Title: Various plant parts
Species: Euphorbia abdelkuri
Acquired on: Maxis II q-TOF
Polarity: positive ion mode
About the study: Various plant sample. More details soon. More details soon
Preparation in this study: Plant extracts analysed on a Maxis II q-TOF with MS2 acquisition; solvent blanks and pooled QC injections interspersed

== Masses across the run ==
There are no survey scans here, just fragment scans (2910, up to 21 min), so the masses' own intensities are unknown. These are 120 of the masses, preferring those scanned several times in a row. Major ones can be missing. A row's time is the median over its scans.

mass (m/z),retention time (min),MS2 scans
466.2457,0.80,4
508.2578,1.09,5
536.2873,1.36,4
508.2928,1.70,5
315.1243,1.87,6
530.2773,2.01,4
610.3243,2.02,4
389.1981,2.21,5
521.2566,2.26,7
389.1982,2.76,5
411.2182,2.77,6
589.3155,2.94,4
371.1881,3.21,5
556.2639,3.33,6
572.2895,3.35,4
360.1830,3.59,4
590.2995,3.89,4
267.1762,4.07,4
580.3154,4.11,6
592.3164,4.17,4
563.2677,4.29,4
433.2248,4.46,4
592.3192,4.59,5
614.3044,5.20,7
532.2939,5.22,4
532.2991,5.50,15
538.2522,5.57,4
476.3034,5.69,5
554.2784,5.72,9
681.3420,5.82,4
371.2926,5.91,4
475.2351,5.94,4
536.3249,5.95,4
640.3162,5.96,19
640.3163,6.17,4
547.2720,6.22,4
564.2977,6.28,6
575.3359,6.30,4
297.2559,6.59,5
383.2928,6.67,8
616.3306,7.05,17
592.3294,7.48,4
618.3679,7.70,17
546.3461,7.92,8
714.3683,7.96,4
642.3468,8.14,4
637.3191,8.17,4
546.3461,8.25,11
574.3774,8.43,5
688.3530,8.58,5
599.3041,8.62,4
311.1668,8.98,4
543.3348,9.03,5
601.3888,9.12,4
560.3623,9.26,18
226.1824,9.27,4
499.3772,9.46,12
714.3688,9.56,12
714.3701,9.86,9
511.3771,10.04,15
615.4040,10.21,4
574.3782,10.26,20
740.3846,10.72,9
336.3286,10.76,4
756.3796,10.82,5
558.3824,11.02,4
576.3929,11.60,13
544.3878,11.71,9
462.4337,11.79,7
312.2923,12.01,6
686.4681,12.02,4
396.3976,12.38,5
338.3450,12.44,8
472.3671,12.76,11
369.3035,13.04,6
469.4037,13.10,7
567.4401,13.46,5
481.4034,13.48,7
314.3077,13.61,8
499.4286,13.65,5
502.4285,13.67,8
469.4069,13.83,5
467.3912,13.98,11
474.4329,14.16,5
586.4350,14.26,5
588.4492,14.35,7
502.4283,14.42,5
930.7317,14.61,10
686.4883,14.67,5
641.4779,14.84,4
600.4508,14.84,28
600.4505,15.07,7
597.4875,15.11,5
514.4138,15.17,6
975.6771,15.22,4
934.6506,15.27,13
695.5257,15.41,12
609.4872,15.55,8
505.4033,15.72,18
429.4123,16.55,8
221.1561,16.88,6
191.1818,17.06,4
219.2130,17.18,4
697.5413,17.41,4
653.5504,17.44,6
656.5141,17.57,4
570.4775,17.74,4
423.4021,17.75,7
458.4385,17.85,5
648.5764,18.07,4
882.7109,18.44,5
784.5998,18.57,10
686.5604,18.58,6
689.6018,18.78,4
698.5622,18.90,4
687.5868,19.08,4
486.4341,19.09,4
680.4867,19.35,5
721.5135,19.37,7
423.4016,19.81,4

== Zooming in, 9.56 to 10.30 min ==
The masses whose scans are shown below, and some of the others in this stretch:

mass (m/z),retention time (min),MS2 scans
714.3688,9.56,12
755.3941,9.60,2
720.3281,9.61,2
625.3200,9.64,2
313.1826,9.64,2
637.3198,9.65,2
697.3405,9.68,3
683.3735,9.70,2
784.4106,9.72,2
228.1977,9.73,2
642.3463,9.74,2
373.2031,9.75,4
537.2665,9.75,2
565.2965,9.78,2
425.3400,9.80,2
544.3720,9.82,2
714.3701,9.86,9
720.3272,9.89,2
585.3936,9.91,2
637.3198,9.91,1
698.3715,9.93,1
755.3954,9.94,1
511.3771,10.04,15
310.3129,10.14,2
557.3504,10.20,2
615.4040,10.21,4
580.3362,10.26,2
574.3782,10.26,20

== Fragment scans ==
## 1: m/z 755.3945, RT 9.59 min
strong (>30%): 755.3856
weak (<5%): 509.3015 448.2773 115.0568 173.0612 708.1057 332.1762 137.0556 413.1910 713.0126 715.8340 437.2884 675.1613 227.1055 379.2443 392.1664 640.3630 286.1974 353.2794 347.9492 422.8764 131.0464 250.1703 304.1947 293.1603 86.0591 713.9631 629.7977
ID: Ion formula probably C44H55N2O9+. This ion alone may not settle the call. (p = 0.52).
Fragment ions:
755.3856: C44H55N2O9+ (precursor)
640.3630: C40H50NO6+
293.1603: C13H25O7+
286.1974: C15H28NO4+
227.1055: C15H15O2+
173.0612: C11H9O2+
137.0556: C3H9N2O4+
131.0464: C4H7N2O3+
86.0591: C4H8NO+

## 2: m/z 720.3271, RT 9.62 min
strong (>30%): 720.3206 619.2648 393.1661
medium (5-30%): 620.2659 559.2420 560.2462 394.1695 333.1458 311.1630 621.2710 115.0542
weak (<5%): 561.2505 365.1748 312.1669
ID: Ranked ion formulas (unconfirmed): C29H54NO19+, score 0.08. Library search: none.

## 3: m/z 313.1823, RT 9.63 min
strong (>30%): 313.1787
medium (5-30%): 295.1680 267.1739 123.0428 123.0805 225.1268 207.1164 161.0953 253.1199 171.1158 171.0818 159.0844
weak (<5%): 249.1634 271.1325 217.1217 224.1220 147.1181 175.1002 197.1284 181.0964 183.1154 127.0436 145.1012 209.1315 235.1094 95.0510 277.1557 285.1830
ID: Ion C20H25O3+, likely [M+H]+ of C20H24O3; structure open. (p = 0.81).
Fragment ions:
313.1787: C20H25O3+ (precursor)
285.1830: C19H25O2+ (loss of CO)
277.1557: C20H21O+ (loss of 2 H2O)
271.1325: C17H19O3+ (loss of C3H6)
267.1739: C19H23O+ (loss of CH2O2)
253.1199: C17H17O2+ (loss of C3H8O)
249.1634: C19H21+ (loss of CH2O2 + H2O)
235.1094: C17H15O+
225.1268: C16H17O+ (loss of C4H8O2)
217.1217: C14H17O2+ (loss of C6H8O)
209.1315: C16H17+
207.1164: C16H15+
183.1154: C14H15+
171.1158: C13H15+
171.0818: C12H11O+
161.0953: C11H13O+
147.1181: C11H15+
145.1012: C11H13+
123.0805: C8H11O+
123.0428: C7H7O2+
Ranked candidates for C20H24O3 [M+H]+:
Triptophenolide, CC(C)c1ccc2c(c1O)CCC1C3=C(CCC21C)C(=O)OC3 0.20
other 0.80

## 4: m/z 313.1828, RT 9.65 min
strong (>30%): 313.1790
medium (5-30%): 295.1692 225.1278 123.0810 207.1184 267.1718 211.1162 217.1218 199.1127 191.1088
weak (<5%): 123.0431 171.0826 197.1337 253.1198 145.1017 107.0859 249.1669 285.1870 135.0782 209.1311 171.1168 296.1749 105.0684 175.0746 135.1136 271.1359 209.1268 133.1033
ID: Ion formula probably C20H25O3+. (p = 0.74).
Fragment ions:
313.1790: C20H25O3+ (precursor)
285.1870: C19H25O2+ (loss of CO)
267.1718: C19H23O+ (loss of CH2O2)
253.1198: C17H17O2+ (loss of C3H8O)
225.1278: C16H17O+ (loss of C4H8O2)
217.1218: C14H17O2+ (loss of C6H8O)
209.1311: C16H17+
207.1184: C16H15+
199.1127: C14H15O+
197.1337: C15H17+
175.0746: C11H11O2+
171.1168: C13H15+
145.1017: C11H13+
123.0810: C8H11O+
123.0431: C7H7O2+
107.0859: C8H11+
105.0684: C8H9+

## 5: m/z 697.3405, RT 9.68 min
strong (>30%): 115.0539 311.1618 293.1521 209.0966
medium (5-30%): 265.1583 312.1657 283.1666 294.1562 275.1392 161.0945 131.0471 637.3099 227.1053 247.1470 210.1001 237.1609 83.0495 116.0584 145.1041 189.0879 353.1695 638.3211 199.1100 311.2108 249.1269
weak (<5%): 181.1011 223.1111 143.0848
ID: Ion formula probably C42H49O9+. (p = 0.61).
Fragment ions:
637.3099: C40H45O7+ (loss of C2H4O2)
311.1618: C20H23O3+
293.1521: C20H21O2+
283.1666: C19H23O2+
265.1583: C19H21O+
249.1269: C18H17O+
247.1470: C19H19+
237.1609: C18H21+
227.1053: C15H15O2+
223.1111: C16H15O+
209.0966: C15H13O+
199.1100: C14H15O+
181.1011: C14H13+
161.0945: C11H13O+
143.0848: C11H11+
131.0471: C9H7O+
115.0539: C9H7+
83.0495: C5H7O+

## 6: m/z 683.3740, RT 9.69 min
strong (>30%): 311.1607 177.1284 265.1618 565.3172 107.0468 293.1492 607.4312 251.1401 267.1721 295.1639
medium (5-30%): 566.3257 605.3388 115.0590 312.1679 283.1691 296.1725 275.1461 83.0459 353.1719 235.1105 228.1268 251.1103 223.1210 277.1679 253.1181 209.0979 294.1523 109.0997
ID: Ranked ion formulas (unconfirmed): C37H56NaO10+, score 0.11. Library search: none.

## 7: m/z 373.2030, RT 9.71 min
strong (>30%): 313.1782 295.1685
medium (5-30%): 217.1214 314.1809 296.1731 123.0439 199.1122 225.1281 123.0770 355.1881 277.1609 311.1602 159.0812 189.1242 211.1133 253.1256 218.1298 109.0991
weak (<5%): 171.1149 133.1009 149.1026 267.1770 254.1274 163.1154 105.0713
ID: Ion formula probably C22H29O5+. (p = 0.80).
Fragment ions:
355.1881: C22H27O4+ (loss of H2O)
313.1782: C20H25O3+ (loss of C2H4O2)
311.1602: C20H23O3+ (loss of C2H6O2)
277.1609: C20H21O+
225.1281: C16H17O+
217.1214: C14H17O2+
211.1133: C15H15O+
199.1122: C14H15O+
171.1149: C13H15+
159.0812: C11H11O+
133.1009: C10H13+
123.0439: C7H7O2+
109.0991: C8H13+
105.0713: C8H9+

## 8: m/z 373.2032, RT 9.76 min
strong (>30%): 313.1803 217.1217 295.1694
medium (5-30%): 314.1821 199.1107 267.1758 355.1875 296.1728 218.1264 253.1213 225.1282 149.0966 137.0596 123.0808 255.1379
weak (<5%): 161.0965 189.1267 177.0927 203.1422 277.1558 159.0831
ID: Ion C22H29O5+, likely [M+H]+ of C22H28O5; structure open. (p = 0.71).
Fragment ions:
355.1875: C22H27O4+ (loss of H2O)
313.1803: C20H25O3+ (loss of C2H4O2)
277.1558: C20H21O+
267.1758: C19H23O+
255.1379: C17H19O2+
253.1213: C17H17O2+
225.1282: C16H17O+
217.1217: C14H17O2+
203.1422: C14H19O+
199.1107: C14H15O+
189.1267: C13H17O+
177.0927: C11H13O2+
161.0965: C11H13O+
149.0966: C10H13O+
137.0596: C8H9O2+
123.0808: C8H11O+

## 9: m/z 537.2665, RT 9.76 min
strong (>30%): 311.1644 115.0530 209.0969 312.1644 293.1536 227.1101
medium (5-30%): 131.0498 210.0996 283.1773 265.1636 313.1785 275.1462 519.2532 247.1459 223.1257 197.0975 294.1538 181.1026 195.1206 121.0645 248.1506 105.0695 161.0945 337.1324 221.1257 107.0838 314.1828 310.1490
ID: Precursor loses H2O to 519.2532. Ranked ion formulas (unconfirmed): C23H41N2O12+, score 0.25. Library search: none.

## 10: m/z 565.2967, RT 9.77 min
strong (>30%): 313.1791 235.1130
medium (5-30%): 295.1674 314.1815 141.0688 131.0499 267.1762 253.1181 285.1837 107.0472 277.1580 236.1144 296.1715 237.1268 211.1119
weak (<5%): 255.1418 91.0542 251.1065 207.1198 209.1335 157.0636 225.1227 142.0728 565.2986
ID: Ion formula probably C30H45O10+. (p = 0.65).
Fragment ions:
565.2986: C30H45O10+ (precursor)
313.1791: C20H25O3+
285.1837: C19H25O2+
277.1580: C20H21O+
267.1762: C19H23O+
255.1418: C10H23O7+
251.1065: C17H15O2+
237.1268: C17H17O+
235.1130: C17H15O+
211.1119: C15H15O+
209.1335: C16H17+
207.1198: C9H19O5+
157.0636: C11H9O+
141.0688: C11H9+
131.0499: C9H7O+
107.0472: C7H7O+
91.0542: C7H7+

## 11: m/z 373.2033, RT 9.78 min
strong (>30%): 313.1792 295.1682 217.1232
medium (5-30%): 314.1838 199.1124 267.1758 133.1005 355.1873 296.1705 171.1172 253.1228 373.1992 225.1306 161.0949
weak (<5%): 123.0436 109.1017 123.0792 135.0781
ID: Ion C22H29O5+, likely [M+H]+ of C22H28O5; structure open. (p = 0.71).
Fragment ions:
373.1992: C22H29O5+ (precursor)
355.1873: C22H27O4+ (loss of H2O)
313.1792: C20H25O3+ (loss of C2H4O2)
267.1758: C19H23O+
253.1228: C17H17O2+
217.1232: C14H17O2+
199.1124: C14H15O+
171.1172: C13H15+
161.0949: C11H13O+
133.1005: C10H13+
123.0792: C8H11O+
123.0436: C7H7O2+
109.1017: C8H13+

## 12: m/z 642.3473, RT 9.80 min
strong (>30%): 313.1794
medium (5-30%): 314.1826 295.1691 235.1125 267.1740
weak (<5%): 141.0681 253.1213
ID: Ion formula probably C32H52NO12+. (p = 0.51).
Fragment ions:
313.1794: C20H25O3+
267.1740: C19H23O+
253.1213: C17H17O2+
235.1125: C17H15O+
141.0681: C11H9+

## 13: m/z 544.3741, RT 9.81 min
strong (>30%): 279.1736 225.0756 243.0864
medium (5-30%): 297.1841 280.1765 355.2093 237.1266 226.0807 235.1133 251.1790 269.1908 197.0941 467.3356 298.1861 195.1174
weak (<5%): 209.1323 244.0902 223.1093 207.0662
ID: Ranked ion formulas (unconfirmed): C29H55NO6P+, score 0.32. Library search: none.

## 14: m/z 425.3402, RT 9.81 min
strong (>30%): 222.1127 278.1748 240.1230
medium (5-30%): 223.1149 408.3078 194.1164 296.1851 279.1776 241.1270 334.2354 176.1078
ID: Ion formula probably C29H45O2+. This scan alone may not settle the call. Much of the strong signal is not assigned to this ion.

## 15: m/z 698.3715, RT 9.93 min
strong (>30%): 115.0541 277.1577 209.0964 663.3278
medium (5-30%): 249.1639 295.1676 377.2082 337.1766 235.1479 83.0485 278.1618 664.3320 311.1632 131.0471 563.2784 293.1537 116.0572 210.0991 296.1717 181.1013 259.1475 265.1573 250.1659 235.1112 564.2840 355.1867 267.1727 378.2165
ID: Precursor loses H2O + NH3 to 663.3278. Ranked ion formulas (unconfirmed): C35H56NO13+, score 0.20. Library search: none.

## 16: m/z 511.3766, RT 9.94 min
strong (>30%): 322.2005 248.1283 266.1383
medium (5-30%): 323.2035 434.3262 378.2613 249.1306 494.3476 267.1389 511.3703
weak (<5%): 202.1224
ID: Ion C28H51N2O6+, likely [M+NH4]+ of C28H47NO6; structure open. (p = 0.89).
Fragment ions:
511.3703: C28H51N2O6+ (precursor)
494.3476: C28H48NO6+ (loss of NH3)
434.3262: C26H44NO4+ (loss of C2H7NO2)
378.2613: C22H36NO4+
322.2005: C18H28NO4+
266.1383: C14H20NO4+
248.1283: C14H18NO3+
202.1224: C13H16NO+

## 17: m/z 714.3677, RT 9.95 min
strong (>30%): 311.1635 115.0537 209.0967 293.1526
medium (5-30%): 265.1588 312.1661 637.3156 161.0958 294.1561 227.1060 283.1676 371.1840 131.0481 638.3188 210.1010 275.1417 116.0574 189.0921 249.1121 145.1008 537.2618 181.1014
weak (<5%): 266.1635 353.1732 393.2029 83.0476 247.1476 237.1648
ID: Ion C42H52NO9+, likely [M+NH4]+ of C42H48O9; structure open. (p = 0.84).
Fragment ions:
637.3156: C40H45O7+ (loss of C2H7NO2)
537.2618: C35H37O5+
393.2029: C25H29O4+
371.1840: C22H27O5+
353.1732: C22H25O4+
311.1635: C20H23O3+
293.1526: C20H21O2+
283.1676: C19H23O2+
275.1417: C20H19O+
265.1588: C19H21O+
249.1121: C14H17O4+
247.1476: C19H19+
237.1648: C18H21+
227.1060: C15H15O2+
209.0967: C15H13O+
189.0921: C12H13O2+
181.1014: C14H13+
161.0958: C11H13O+
145.1008: C11H13+
131.0481: C9H7O+
115.0537: C9H7+
83.0476: C5H7O+

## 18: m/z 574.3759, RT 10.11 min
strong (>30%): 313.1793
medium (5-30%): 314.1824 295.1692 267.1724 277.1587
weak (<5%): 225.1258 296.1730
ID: Ion C33H52NO7+, likely [M+NH4]+ of C33H48O7; structure open. (p = 0.93).
Fragment ions:
313.1793: C20H25O3+
277.1587: C20H21O+
267.1724: C19H23O+
225.1258: C16H17O+

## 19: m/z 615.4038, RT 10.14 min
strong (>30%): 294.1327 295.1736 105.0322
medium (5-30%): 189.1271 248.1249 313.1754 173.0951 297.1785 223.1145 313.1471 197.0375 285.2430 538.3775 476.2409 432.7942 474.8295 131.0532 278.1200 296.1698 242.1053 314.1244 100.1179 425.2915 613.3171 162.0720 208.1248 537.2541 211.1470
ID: Ion formula probably C35H55N2O7+. This ion alone may not settle the call. (p = 0.74).
Fragment ions:
538.3775: C30H52NO7+ (loss of C5H3N)
425.2915: C24H41O6+
314.1244: C14H20NO7+
313.1754: C15H25N2O5+
297.1785: C15H25N2O4+
296.1698: C12H26NO7+
294.1327: C15H20NO5+
285.2430: C17H33O3+
223.1145: C9H19O6+
211.1470: C16H19+
189.1271: C13H17O+
173.0951: C12H13O+
105.0322: C7H5O+

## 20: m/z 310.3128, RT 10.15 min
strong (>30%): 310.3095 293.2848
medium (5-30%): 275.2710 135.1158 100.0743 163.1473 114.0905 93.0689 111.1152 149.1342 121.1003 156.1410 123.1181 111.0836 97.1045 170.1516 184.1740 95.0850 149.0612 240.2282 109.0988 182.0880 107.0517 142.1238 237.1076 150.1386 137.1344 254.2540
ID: Likely the lipid FA 20:1 amide (C20H39NO, [M+H]+). (p = 0.75).
Fragment ions:
310.3095: C20H40NO+ (precursor)
293.2848: C20H37O+ (loss of NH3)
275.2710: C20H35+ (loss of H2O + NH3)
170.1516: C10H20NO+
163.1473: C12H19+
142.1238: C8H16NO+
135.1158: C10H15+
123.1181: C9H15+
121.1003: C9H13+
114.0905: C6H12NO+
111.1152: C8H15+
100.0743: C5H10NO+
95.0850: C7H11+
93.0689: C7H9+

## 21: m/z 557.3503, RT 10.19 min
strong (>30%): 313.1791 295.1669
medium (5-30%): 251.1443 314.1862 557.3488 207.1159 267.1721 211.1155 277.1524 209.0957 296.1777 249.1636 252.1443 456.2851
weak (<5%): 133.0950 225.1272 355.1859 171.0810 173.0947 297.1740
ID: Appears at about the same time as scan 18, and the two masses fit one molecule, C33H48O7, as [M+NH4]+ there and [M+H]+ here. That would make the ion C33H49O7+.
Fragment ions:
557.3488: C33H49O7+ (precursor)
355.1859: C22H27O4+
313.1791: C20H25O3+
267.1721: C19H23O+
251.1443: C18H19O+
249.1636: C19H21+
225.1272: C16H17O+
211.1155: C8H19O6+
209.0957: C15H13O+
207.1159: C16H15+
173.0947: C12H13O+
171.0810: C12H11O+

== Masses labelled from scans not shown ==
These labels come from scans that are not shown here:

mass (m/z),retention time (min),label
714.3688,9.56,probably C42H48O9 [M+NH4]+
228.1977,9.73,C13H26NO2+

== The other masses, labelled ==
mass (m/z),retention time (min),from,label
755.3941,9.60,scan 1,tentatively C44H55N2O9+
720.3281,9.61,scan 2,unknown
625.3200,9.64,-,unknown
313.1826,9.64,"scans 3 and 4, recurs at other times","probably C20H24O3 [M+H]+ (perhaps background, or a peak's tail)"
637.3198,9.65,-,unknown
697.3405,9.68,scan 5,tentatively C42H49O9+
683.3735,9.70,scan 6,unknown
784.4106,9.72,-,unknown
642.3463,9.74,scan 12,tentatively C32H52NO12+
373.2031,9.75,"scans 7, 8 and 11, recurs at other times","probably C22H28O5 [M+H]+ (perhaps background, or a peak's tail)"
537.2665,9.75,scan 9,unknown
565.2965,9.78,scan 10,tentatively C30H45O10+
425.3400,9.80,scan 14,tentatively C29H45O2+ (the spectrum may be mixed)
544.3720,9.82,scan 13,unknown
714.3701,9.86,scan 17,probably C42H48O9 [M+NH4]+
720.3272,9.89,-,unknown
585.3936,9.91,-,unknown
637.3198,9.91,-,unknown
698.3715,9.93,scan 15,unknown
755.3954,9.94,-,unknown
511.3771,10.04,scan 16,probably C28H47NO6 [M+NH4]+
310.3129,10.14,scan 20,"likely FA 20:1 amide, C20H39NO [M+H]+"
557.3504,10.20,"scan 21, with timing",probably [M+H]+ of the molecule that gives 574.3782 (C33H48O7)
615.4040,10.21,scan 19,tentatively C35H55N2O7+
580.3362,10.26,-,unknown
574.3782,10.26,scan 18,probably C33H48O7 [M+NH4]+

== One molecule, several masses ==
- At 10.26 min, 2 masses probably come from one molecule, C33H48O7: 574.3782 [M+NH4]+ and 557.3504 [M+H]+.